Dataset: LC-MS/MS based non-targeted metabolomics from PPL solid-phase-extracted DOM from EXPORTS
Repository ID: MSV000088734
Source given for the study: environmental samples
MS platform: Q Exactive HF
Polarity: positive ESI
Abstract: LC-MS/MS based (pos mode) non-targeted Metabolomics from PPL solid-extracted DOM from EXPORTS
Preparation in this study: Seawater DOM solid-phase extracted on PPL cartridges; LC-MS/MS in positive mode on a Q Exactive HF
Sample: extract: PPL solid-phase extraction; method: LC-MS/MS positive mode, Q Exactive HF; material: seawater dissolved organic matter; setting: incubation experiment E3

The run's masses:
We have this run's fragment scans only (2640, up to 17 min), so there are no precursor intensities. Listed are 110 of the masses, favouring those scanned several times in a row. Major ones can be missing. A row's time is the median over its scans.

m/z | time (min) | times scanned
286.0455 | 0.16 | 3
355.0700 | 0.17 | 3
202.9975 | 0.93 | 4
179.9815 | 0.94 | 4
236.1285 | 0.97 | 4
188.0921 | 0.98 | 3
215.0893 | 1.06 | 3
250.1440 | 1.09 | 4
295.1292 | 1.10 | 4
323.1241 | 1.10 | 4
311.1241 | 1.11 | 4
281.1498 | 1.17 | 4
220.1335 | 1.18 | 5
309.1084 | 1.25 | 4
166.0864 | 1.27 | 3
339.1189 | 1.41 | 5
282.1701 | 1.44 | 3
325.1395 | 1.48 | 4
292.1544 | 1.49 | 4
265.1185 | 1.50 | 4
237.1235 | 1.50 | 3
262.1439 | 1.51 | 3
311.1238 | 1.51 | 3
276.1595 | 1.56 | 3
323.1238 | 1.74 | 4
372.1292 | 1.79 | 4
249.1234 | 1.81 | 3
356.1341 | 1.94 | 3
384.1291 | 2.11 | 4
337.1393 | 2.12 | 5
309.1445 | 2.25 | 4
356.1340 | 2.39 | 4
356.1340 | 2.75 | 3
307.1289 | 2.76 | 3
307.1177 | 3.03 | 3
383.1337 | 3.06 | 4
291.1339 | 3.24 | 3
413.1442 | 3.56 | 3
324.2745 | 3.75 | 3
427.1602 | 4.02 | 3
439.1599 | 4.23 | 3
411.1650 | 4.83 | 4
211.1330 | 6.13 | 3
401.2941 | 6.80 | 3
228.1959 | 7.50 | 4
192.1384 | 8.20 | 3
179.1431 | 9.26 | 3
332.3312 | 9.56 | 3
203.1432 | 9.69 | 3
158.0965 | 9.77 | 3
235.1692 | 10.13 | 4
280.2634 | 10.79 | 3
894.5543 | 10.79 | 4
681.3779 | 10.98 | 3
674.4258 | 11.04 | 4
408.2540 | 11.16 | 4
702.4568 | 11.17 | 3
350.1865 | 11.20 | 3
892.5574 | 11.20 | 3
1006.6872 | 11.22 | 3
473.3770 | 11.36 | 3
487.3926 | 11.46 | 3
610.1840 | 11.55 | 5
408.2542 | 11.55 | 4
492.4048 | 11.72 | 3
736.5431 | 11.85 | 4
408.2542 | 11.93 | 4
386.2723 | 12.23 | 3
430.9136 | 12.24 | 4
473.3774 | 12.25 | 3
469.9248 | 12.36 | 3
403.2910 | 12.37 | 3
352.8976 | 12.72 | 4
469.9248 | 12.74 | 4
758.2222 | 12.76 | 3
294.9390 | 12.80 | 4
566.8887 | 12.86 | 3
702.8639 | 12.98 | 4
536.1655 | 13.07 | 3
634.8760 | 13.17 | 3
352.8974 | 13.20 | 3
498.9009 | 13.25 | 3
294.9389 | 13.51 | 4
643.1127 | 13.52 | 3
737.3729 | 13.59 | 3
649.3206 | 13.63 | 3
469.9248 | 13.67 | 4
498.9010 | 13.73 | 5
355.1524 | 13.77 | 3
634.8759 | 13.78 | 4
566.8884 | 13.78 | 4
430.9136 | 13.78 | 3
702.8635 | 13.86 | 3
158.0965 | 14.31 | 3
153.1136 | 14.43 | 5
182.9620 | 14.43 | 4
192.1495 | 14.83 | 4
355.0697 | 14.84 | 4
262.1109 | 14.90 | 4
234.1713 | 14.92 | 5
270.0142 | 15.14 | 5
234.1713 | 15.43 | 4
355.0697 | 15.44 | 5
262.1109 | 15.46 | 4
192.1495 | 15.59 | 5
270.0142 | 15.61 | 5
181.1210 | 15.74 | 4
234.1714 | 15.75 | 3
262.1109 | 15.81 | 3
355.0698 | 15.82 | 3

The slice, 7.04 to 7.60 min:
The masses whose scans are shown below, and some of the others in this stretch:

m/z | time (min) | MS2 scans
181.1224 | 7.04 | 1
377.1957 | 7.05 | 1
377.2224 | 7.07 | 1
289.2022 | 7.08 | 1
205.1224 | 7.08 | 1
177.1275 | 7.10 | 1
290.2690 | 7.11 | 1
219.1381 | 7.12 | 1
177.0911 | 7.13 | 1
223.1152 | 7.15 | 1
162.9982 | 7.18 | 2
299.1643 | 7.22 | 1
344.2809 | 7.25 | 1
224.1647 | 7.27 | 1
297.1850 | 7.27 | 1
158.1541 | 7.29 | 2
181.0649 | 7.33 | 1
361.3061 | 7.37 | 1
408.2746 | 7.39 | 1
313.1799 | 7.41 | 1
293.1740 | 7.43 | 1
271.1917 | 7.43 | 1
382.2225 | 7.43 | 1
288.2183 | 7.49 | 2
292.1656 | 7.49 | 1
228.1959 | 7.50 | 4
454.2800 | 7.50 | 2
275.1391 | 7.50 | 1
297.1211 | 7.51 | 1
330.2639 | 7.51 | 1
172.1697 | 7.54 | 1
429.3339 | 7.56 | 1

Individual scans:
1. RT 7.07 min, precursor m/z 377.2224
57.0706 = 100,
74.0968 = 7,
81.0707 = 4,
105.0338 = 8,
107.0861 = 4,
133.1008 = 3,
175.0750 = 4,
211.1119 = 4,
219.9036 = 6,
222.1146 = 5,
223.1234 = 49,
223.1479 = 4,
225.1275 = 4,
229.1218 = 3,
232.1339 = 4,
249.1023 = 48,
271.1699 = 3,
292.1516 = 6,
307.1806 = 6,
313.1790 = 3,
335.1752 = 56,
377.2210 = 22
Best ion formula, uncertain: C24H29N2O2+. Estimated probability 0.87.
Peaks: 377.2210 = C24H29N2O2+ precursor; 335.1752 = C21H23N2O2+ loss of C3H6; 307.1806 = C20H23N2O+ loss of C4H6O; 249.1023 = C16H13N2O+; 223.1234 = C15H15N2+; 105.0338 = C7H5O+; 74.0968 = C4H12N+; 57.0706 = C4H9+

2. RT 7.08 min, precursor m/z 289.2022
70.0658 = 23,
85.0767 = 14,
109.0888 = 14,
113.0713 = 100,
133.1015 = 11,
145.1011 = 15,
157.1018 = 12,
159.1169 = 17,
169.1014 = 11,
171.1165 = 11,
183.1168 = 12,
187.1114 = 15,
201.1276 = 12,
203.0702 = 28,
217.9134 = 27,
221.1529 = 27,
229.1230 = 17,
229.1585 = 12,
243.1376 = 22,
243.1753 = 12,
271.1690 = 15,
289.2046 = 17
Fragments with one fitting formula: 113.0713 C5H9N2O+, 85.0767 C4H9N2+, 70.0658 C4H8N+. Formula candidates: C16H25N4O+, score 0.40.

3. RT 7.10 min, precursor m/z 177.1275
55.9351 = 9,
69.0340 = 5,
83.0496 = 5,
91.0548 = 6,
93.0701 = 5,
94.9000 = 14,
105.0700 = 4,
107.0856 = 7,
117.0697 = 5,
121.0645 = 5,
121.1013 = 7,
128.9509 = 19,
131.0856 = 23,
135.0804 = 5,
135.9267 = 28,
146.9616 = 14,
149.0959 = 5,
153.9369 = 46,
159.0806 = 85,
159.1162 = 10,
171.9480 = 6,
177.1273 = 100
Likely formula C12H16O ([M+H]+, ion C12H17O+). Much of the strong signal is not assigned to this ion.

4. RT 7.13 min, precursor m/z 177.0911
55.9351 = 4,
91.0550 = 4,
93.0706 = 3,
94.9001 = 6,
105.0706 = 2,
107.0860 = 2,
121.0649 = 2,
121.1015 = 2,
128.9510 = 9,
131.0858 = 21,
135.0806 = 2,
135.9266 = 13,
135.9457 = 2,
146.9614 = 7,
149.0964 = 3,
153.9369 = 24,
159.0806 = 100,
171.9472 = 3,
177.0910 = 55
Likely formula C11H12O2 ([M+H]+, ion C11H13O2+). Estimated probability 0.85.
Peaks: 177.0910 = C11H13O2+ precursor; 159.0806 = C11H11O+ loss of H2O; 131.0858 = C10H11+ loss of CH2O2

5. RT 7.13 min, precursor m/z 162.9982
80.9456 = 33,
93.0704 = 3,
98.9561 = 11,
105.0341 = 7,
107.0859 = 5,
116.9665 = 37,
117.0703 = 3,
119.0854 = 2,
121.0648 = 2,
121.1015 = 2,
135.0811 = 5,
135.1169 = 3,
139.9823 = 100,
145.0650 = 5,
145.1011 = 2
Reads as inorganic or metal-containing ion. This scan alone may not settle the call. Estimated probability 0.78.

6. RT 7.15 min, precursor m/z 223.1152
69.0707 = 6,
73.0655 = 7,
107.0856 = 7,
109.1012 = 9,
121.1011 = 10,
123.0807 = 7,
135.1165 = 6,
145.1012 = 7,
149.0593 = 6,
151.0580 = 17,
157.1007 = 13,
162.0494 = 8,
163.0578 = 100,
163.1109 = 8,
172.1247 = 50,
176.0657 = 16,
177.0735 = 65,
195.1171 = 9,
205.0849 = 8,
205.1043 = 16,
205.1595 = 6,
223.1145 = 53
Likely formula C13H18OS ([M+H]+, ion C13H19OS+). Estimated probability 0.88. Class: Thiophenols.
Peaks: 223.1145 = C13H19OS+ precursor; 205.1043 = C13H17S+ loss of H2O; 177.0735 = C11H13S+ loss of C2H6O; 176.0657 = C11H12S+•; 172.1247 = C13H16+•; 163.0578 = C10H11S+ loss of C3H8O; 157.1007 = C12H13+; 151.0580 = C9H11S+ loss of C4H8O; 145.1012 = C11H13+ loss of C2H6OS; 135.1165 = C10H15+ loss of C3H4OS; 123.0807 = C8H11O+; 121.1011 = C9H13+; 109.1012 = C8H13+; 107.0856 = C8H11+; 73.0655 = C4H9O+; 69.0707 = C5H9+

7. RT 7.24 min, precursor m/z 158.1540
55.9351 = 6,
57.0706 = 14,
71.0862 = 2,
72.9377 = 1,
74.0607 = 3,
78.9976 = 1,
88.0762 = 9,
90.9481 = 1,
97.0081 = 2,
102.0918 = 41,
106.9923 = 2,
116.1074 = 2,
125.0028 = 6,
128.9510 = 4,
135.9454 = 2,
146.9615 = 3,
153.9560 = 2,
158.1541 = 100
Ion formula C9H20NO+; adduct and structure open. Estimated probability 1.00.
Peaks: 158.1541 = C9H20NO+ precursor; 102.0918 = C5H12NO+ loss of C4H8; 88.0762 = C4H10NO+ loss of C5H10; 74.0607 = C3H8NO+ loss of C6H12; 57.0706 = C4H9+

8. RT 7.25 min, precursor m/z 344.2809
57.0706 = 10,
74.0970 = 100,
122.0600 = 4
Fragments with one fitting formula: 74.0970 C4H12N+.

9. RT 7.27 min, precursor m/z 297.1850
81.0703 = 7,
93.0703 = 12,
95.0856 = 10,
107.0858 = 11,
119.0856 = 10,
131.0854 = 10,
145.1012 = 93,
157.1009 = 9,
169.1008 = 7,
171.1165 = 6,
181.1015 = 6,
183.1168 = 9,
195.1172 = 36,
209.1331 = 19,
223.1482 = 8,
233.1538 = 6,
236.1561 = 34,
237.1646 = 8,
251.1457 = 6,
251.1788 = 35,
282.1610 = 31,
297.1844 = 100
Ion formula C20H25O2+; adduct and structure open. Estimated probability 1.00.
Peaks: 297.1844 = C20H25O2+ precursor; 237.1646 = C18H21+ loss of C2H4O2; 236.1561 = C18H20+•; 233.1538 = C15H21O2+ loss of C5H4; 223.1482 = C17H19+ loss of C3H6O2; 209.1331 = C16H17+ loss of C4H8O2; 195.1172 = C15H15+; 183.1168 = C14H15+; 181.1015 = C14H13+; 171.1165 = C13H15+; 169.1008 = C13H13+; 157.1009 = C12H13+; 145.1012 = C11H13+; 131.0854 = C10H11+; 119.0856 = C9H11+; 107.0858 = C8H11+; 95.0856 = C7H11+; 93.0703 = C7H9+; 81.0703 = C6H9+

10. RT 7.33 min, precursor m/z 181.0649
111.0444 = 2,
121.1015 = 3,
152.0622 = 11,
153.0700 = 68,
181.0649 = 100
Ion formula C13H9O+; adduct and structure open. Estimated probability 1.00.
Peaks: 181.0649 = C13H9O+ precursor; 153.0700 = C12H9+ loss of CO; 152.0622 = C12H8+•

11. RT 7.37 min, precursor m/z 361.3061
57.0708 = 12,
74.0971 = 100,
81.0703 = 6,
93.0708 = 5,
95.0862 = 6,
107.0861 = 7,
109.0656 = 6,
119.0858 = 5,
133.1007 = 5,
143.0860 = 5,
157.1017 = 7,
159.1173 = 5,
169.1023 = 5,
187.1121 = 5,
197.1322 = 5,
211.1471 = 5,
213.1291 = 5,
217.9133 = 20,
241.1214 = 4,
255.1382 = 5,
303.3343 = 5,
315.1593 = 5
Best ion formula, uncertain: C19H41N2O4+. Estimated probability 0.51.
Peaks: 197.1322 = C15H17+; 187.1121 = C13H15O+; 169.1023 = C13H13+; 159.1173 = C12H15+; 157.1017 = C12H13+; 143.0860 = C11H11+; 133.1007 = C10H13+; 119.0858 = C9H11+; 109.0656 = C7H9O+; 107.0861 = C8H11+; 95.0862 = C7H11+; 93.0708 = C7H9+; 81.0703 = C6H9+; 74.0971 = C4H12N+; 57.0708 = C4H9+

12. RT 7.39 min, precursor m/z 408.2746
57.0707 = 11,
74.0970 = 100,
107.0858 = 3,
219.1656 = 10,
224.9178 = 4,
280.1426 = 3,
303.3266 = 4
Ion formula C23H38NO5+; adduct and structure open. This scan alone may not settle the call. Estimated probability 0.91.
Possible structures for C23H34O5 [M+NH4]+ (probability): 0.28 Mevastatin, CCC(C)C(=O)OC1CCC=C2C=CC(C)C(CCC3CC(O)CC(=O)O3)C21; 0.72 none of these
Peaks: 74.0970 = C4H12N+; 57.0707 = C4H9+

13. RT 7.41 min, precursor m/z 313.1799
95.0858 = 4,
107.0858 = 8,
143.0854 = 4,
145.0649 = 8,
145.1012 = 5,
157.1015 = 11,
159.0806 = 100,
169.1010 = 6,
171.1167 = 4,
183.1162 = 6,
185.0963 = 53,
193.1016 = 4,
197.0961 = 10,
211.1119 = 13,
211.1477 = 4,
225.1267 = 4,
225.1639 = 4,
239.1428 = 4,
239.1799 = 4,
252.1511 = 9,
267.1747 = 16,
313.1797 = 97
Ion formula C20H25O3+; adduct and structure open. Estimated probability 1.00.
Peaks: 313.1797 = C20H25O3+ precursor; 267.1747 = C19H23O+ loss of CH2O2; 239.1428 = C17H19O+ loss of C3H6O2; 211.1119 = C15H15O+; 197.0961 = C14H13O+; 185.0963 = C13H13O+; 169.1010 = C13H13+; 159.0806 = C11H11O+; 157.1015 = C12H13+; 145.1012 = C11H13+; 145.0649 = C10H9O+; 107.0858 = C8H11+

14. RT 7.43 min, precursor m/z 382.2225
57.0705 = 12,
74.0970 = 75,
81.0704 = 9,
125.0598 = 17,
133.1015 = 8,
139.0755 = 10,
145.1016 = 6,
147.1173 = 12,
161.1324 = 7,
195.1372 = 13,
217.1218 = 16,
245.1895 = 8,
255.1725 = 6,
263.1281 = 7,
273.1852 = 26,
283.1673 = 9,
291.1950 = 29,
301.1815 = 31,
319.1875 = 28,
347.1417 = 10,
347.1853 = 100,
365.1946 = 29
Ion formula C20H32NO6+; adduct and structure open. Estimated probability 1.00.
Peaks: 347.1853 = C20H27O5+ loss of H2O + NH3; 301.1815 = C19H25O3+; 273.1852 = C18H25O2+; 263.1281 = C15H19O4+; 161.1324 = C12H17+; 147.1173 = C11H15+; 145.1016 = C11H13+; 139.0755 = C8H11O2+; 133.1015 = C10H13+; 125.0598 = C7H9O2+; 81.0704 = C6H9+; 57.0705 = C4H9+

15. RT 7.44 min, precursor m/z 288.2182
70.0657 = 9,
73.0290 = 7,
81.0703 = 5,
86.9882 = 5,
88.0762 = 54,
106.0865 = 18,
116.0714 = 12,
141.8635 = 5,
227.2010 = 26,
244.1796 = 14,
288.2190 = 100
Best ion formula, uncertain: C15H30NO4+. Estimated probability 0.57.
Peaks: 288.2190 = C15H30NO4+ precursor; 227.2010 = C14H27O2+ loss of CH3NO2; 116.0714 = C5H10NO2+; 106.0865 = C4H12NO2+; 88.0762 = C4H10NO+; 81.0703 = C6H9+; 73.0290 = C3H5O2+; 70.0657 = C4H8N+

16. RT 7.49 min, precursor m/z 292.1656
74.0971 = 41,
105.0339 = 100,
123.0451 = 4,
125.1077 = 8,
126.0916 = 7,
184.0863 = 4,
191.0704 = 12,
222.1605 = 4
Best ion formula, uncertain: C15H22N3O3+. Estimated probability 0.56.
Peaks: 191.0704 = C11H11O3+; 126.0916 = C7H12NO+; 125.1077 = C7H13N2+; 123.0451 = C7H7O2+; 105.0339 = C7H5O+; 74.0971 = C4H12N+

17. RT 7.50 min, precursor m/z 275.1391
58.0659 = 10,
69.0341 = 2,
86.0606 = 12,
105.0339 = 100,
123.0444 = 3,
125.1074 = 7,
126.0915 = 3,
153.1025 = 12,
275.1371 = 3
Best ion formula, uncertain: C15H19N2O3+. Estimated probability 0.68.
Peaks: 275.1371 = C15H19N2O3+ precursor; 153.1025 = C8H13N2O+; 125.1074 = C7H13N2+; 105.0339 = C7H5O+; 86.0606 = C4H8NO+; 58.0659 = C3H8N+

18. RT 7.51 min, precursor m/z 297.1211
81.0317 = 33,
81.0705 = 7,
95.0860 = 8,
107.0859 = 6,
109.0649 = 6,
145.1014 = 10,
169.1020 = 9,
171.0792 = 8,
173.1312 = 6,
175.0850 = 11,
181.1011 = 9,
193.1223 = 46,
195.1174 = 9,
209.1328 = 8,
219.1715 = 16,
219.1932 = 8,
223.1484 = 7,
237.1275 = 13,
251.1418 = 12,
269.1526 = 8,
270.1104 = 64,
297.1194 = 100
Losses from the precursor: HCN to 270.1104. Fragments with one fitting formula: 169.1020 C13H13+, 145.1014 C11H13+, 109.0649 C7H9O+, 107.0859 C8H11+, 95.0860 C7H11+, 81.0705 C6H9+.

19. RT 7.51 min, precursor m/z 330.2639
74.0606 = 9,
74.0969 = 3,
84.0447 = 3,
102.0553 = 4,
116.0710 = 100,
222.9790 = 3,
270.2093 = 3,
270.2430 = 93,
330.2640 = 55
Ion formula C18H36NO4+; adduct and structure open. Estimated probability 1.00.
Possible structures for C18H35NO4 [M+H]+ (probability): 0.07 3-[2-carboxyethyl(dodecyl)amino]propanoic acid, CCCCCCCCCCCCN(CCC(=O)O)CCC(=O)O; 0.05 CCCCCCCCCCCCNC(C(=O)O)C(C)OC(C)=O; 0.88 none of these
Peaks: 330.2640 = C18H36NO4+ precursor; 270.2430 = C16H32NO2+ loss of C2H4O2; 116.0710 = C5H10NO2+; 74.0606 = C3H8NO+

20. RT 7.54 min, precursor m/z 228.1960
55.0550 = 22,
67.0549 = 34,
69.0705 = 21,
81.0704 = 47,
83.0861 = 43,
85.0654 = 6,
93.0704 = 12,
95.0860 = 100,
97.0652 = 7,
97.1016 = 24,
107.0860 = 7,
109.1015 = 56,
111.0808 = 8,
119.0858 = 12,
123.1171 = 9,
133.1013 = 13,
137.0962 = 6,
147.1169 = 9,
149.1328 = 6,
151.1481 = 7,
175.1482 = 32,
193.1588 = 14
Ion formula C13H26NO2+; adduct and structure open. Estimated probability 1.00.
Peaks: 193.1588 = C13H21O+ loss of H2O + NH3; 175.1482 = C13H19+ loss of 2 H2O + NH3; 151.1481 = C11H19+ loss of C2H7NO2; 149.1328 = C11H17+; 147.1169 = C11H15+; 133.1013 = C10H13+; 123.1171 = C9H15+; 119.0858 = C9H11+; 111.0808 = C7H11O+; 109.1015 = C8H13+; 107.0860 = C8H11+; 97.1016 = C7H13+; 97.0652 = C6H9O+; 95.0860 = C7H11+; 93.0704 = C7H9+; 85.0654 = C5H9O+; 83.0861 = C6H11+; 81.0704 = C6H9+; 69.0705 = C5H9+; 67.0549 = C5H7+; 55.0550 = C4H7+

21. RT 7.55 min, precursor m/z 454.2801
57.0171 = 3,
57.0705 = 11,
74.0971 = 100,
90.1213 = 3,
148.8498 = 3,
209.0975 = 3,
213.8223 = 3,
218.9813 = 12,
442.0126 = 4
Best ion formula, uncertain: C24H40NO7+. This ion alone may not settle the call. Estimated probability 0.67.
Peaks: 74.0971 = C4H12N+; 57.0705 = C4H9+

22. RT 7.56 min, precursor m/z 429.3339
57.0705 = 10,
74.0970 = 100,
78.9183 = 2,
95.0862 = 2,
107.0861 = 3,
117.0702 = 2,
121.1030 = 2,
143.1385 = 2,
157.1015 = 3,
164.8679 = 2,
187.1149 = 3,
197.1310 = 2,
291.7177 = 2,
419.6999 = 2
Fragments with one fitting formula: 74.0970 C4H12N+, 57.0705 C4H9+.

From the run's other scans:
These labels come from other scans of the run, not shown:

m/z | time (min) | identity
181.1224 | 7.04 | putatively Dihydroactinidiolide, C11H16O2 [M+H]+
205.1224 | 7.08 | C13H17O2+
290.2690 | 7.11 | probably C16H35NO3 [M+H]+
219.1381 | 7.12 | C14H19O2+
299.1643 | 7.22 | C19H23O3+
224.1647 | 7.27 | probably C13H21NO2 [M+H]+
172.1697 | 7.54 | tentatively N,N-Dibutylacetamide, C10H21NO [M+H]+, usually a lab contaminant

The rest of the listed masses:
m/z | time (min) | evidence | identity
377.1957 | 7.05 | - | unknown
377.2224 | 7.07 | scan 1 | tentatively C24H29N2O2+
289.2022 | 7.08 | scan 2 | unknown
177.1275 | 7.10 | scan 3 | probably C12H16O [M+H]+ (the spectrum may be mixed)
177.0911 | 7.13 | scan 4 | probably C11H12O2 [M+H]+
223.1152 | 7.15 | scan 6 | probably C13H18OS [M+H]+
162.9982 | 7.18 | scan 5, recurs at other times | probably an inorganic or metal-containing ion (perhaps background, or a peak's tail)
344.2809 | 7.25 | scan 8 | unknown
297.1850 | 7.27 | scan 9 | C20H25O2+
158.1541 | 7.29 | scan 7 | C9H20NO+
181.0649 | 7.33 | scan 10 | C13H9O+
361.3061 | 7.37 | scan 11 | tentatively C19H41N2O4+
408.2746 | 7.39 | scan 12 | probably C23H38NO5+
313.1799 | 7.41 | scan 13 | C20H25O3+
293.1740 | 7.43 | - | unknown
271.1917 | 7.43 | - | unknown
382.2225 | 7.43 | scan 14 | C20H32NO6+
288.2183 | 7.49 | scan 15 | tentatively C15H30NO4+
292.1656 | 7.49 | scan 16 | tentatively C15H22N3O3+
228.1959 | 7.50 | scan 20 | C13H26NO2+
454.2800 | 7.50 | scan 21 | tentatively C24H40NO7+
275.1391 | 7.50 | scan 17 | tentatively C15H19N2O3+
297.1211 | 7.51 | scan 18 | unknown
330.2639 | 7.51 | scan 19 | C18H36NO4+
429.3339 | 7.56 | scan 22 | unknown